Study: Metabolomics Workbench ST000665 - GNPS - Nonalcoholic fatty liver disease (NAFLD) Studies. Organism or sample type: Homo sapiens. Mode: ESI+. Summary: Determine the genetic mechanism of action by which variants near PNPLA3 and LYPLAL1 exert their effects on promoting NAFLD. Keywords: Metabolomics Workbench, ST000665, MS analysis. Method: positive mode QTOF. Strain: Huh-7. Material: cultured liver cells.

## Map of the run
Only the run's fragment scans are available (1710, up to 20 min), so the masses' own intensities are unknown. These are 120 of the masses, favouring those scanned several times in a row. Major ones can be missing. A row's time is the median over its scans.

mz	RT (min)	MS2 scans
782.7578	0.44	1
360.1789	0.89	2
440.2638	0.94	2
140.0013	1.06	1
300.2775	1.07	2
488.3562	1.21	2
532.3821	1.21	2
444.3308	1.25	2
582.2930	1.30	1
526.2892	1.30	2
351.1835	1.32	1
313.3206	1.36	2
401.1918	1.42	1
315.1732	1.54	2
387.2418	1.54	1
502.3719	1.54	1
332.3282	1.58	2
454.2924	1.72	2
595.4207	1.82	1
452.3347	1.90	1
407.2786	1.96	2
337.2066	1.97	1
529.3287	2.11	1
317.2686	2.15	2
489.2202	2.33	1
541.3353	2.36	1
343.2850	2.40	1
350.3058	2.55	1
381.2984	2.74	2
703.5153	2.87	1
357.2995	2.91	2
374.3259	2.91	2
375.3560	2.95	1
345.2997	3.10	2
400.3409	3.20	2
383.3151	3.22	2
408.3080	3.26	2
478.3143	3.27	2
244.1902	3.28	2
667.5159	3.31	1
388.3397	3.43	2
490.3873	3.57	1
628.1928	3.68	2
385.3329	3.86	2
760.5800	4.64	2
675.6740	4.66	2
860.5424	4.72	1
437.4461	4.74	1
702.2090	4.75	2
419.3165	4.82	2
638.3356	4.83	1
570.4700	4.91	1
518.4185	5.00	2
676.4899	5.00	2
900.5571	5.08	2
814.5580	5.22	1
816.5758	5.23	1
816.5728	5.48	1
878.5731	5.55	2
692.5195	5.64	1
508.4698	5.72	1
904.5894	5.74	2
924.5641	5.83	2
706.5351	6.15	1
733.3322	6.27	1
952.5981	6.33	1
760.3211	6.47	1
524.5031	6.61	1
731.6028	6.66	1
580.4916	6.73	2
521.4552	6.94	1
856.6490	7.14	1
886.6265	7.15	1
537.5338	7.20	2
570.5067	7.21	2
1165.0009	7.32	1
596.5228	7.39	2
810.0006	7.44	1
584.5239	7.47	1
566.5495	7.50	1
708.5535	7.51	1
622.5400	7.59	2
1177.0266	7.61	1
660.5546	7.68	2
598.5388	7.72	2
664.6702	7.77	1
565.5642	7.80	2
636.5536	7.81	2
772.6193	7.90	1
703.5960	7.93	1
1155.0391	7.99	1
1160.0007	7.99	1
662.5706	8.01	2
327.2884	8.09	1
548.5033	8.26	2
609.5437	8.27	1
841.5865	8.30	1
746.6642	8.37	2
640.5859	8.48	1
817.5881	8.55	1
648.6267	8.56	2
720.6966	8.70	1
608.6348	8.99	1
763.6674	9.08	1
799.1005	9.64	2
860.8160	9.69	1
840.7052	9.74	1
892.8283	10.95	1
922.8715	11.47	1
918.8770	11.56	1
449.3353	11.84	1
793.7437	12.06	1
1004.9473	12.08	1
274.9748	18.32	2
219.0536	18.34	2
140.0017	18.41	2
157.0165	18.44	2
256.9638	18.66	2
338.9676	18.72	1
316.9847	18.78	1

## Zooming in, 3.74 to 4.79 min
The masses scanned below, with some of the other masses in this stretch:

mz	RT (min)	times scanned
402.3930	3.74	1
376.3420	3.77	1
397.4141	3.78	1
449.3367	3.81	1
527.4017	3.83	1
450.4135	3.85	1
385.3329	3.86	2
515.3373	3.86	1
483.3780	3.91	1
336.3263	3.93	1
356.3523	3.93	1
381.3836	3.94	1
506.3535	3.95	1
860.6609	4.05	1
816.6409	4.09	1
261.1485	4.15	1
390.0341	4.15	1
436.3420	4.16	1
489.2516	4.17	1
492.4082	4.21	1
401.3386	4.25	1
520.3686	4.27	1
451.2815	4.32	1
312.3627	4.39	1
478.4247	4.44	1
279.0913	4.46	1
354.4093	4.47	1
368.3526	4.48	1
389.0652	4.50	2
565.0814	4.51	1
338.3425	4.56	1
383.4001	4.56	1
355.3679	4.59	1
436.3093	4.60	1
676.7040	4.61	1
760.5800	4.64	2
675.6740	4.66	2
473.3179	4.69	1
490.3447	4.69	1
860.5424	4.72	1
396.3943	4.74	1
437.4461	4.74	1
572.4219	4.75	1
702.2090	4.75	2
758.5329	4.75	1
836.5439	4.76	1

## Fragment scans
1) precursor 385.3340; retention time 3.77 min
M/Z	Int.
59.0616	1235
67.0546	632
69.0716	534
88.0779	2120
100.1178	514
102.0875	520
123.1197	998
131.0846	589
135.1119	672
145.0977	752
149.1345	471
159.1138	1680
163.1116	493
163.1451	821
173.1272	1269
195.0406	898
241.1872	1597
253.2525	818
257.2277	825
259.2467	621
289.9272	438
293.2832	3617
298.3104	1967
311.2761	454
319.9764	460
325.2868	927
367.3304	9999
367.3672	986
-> Small ions: 135.1119 C5H15N2O2+, 67.0546 C5H7+.

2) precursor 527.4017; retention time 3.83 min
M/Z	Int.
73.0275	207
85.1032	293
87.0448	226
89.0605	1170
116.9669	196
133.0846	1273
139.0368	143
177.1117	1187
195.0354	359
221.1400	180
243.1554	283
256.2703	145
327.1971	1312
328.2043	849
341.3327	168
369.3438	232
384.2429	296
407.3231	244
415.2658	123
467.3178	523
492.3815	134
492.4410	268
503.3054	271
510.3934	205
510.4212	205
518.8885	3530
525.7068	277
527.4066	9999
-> Small ions: 89.0605 C4H9O2+, 87.0448 C4H7O2+, 73.0275 C3H5O2+. Commonly read as 89.0605 (polyethylene glycol unit), though other structures fit.

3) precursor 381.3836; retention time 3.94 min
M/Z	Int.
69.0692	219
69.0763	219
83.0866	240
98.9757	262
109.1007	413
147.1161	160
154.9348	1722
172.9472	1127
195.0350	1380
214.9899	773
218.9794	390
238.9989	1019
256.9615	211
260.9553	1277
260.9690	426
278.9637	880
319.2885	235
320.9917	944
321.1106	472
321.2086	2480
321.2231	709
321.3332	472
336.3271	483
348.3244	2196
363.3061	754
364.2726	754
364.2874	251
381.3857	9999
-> Mass differences fit C2H7N to 336.3271. Small ions: 109.1007 C8H13+, 83.0866 C6H11+, 69.0692 C5H9+.

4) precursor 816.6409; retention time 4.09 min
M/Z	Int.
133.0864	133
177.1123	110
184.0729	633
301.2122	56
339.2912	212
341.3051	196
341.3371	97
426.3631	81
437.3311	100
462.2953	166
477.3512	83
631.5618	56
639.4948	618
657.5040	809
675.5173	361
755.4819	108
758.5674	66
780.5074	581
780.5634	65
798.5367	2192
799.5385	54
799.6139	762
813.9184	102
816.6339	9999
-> Mass differences fit NH3 to 799.6139. Small ions: 133.0864 C6H13O3+.

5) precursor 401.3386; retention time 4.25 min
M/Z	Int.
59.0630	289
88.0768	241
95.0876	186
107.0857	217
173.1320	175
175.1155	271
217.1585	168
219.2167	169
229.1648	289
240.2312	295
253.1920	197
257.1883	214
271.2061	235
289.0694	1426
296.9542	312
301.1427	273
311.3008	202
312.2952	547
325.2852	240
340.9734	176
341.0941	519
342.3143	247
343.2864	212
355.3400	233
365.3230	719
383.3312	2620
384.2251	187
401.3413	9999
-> The ion is C27H45O2+.

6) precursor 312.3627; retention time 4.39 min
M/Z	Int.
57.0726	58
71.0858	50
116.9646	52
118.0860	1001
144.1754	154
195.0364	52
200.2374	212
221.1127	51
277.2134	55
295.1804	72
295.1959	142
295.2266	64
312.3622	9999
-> Small ions: 144.1754 C9H22N+.

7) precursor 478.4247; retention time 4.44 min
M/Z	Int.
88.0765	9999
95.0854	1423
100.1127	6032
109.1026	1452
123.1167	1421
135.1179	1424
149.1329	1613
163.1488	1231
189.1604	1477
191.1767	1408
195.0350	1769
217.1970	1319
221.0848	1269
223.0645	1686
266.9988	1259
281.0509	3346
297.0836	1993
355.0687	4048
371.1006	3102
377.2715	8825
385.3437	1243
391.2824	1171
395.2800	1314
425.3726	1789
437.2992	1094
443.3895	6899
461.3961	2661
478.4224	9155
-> Mass differences fit H2O + NH3 to 443.3895. Small ions: 163.1488 C12H19+, 149.1329 C11H17+, 135.1179 C10H15+, 123.1167 C9H15+, 100.1127 C6H14N+, 95.0854 C7H11+, 88.0765 C4H10NO+.

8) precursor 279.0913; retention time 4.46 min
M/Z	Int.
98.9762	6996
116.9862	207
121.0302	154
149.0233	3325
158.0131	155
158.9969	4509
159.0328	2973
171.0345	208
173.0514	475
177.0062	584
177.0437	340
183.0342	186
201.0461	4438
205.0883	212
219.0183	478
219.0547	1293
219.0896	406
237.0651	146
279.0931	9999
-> Likely metal adduct ion.

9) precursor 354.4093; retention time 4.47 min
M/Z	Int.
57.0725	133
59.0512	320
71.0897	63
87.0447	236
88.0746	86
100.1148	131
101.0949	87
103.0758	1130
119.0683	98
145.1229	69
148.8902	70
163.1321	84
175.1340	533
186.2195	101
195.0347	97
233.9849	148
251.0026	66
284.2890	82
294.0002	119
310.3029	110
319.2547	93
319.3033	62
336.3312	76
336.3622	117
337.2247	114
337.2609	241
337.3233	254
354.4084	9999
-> Small ions: 145.1229 C8H17O2+, 103.0758 C5H11O2+, 88.0746 C4H10NO+, 87.0447 C4H7O2+.

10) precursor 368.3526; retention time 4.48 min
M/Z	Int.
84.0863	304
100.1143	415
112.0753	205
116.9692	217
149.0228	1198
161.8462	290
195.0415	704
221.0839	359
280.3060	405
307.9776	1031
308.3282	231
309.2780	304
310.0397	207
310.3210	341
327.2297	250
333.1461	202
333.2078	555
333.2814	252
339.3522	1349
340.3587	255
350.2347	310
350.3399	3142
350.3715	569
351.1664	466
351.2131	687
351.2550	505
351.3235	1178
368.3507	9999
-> Ion formula probably C23H46NO2+.

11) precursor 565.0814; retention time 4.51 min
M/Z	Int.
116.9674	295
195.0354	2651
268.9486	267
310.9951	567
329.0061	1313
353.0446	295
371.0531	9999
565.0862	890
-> Candidate ion formulas, none certain: C16H27N2O16P2+ 0.16.

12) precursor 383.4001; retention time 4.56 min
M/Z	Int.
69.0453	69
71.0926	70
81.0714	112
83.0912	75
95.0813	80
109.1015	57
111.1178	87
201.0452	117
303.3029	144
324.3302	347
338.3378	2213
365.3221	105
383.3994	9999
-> Ion formula probably C24H51N2O+. A better scan would help confirm this.

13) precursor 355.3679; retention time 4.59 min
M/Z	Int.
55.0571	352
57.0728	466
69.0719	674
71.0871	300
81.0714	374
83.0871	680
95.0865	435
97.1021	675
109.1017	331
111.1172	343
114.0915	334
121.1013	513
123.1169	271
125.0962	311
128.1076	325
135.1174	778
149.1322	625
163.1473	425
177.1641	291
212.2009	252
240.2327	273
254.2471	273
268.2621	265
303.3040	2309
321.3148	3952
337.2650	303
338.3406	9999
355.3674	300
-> Ion formula probably C22H47N2O+.
Annotated peaks: m/z 355.3674 precursor; m/z 338.3406 C22H44NO+; m/z 163.1473 C12H19+; m/z 149.1322 C11H17+; m/z 135.1174 C10H15+; m/z 121.1013 C9H13+; m/z 97.1021 C7H13+; m/z 95.0865 C7H11+

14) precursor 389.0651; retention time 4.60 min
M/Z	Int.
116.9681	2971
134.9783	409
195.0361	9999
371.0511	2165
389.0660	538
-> Possibly a dimer of the ion at 195.0361. Candidate ion formulas, none certain: C18H12F3N4OS+ 0.59. Top candidate: [M+H]+ of C18H11F3N4OS.

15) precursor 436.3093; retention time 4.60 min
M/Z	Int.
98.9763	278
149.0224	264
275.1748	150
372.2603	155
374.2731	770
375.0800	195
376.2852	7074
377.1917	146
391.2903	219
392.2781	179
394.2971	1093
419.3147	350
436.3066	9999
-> Candidate ion formulas, none certain: C22H46NO5S+ 0.09.

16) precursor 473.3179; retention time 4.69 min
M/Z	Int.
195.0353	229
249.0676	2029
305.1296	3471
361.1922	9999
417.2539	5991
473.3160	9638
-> Ion formula probably C29H46O3P+. Likely class: Benzene and substituted derivatives.
Annotated peaks: m/z 473.3160 precursor; m/z 417.2539 C25H38O3P+; m/z 361.1922 C21H30O3P+; m/z 305.1296 C17H22O3P+; m/z 249.0676 C13H14O3P+

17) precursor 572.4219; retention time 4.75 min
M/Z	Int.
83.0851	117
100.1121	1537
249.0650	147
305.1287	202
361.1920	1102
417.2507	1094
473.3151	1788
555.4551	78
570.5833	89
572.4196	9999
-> Small ions: 100.1121 C6H14N+, 83.0851 C6H11+.

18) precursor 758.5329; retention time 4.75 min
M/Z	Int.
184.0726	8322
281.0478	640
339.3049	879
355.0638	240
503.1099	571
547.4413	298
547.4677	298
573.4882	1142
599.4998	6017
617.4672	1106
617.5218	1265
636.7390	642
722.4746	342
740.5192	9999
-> Ion formula probably C41H77NO9P+.
Annotated peaks: m/z 740.5192 C41H75NO8P+; m/z 617.4672 C38H66O4P+; m/z 599.4998 C39H67O4+; m/z 573.4882 C37H65O4+; m/z 339.3049 C25H39+; m/z 184.0726 C5H15NO4P+

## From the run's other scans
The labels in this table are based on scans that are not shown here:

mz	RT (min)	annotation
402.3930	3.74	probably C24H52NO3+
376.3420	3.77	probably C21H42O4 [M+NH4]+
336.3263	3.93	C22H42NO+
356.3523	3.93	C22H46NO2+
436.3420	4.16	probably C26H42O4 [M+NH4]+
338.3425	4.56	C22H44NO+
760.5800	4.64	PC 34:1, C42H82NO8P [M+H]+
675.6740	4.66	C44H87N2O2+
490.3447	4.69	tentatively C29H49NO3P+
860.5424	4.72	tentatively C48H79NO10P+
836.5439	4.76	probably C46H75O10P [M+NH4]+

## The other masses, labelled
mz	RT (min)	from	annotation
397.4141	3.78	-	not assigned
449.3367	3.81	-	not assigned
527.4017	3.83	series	probably a PEG-type polymer or detergent, in a series 44.026 Da apart in neutral mass
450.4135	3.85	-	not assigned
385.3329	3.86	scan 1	not assigned
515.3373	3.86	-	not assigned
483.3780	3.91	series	probably a PEG-type polymer or detergent, in a series 44.026 Da apart in neutral mass
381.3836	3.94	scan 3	not assigned
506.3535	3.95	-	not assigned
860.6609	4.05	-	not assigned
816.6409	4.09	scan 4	not assigned
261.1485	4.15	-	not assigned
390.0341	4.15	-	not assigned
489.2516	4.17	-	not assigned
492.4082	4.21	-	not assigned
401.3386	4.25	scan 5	probably C27H45O2+
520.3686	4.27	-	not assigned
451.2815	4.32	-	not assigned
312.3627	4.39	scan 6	not assigned
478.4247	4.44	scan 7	not assigned
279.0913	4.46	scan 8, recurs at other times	probably a metal adduct ion (perhaps background, or a peak's tail)
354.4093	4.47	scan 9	not assigned
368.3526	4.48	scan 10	tentatively C23H46NO2+
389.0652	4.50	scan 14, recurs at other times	not assigned (perhaps background, or a peak's tail)
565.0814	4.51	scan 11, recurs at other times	not assigned (perhaps background, or a peak's tail)
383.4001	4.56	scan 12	tentatively C24H51N2O+
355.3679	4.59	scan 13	tentatively C22H47N2O+
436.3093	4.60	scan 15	not assigned
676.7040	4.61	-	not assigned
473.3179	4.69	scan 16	tentatively C29H46O3P+
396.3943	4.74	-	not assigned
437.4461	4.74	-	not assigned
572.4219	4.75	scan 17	not assigned
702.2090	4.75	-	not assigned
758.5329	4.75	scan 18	tentatively C41H77NO9P+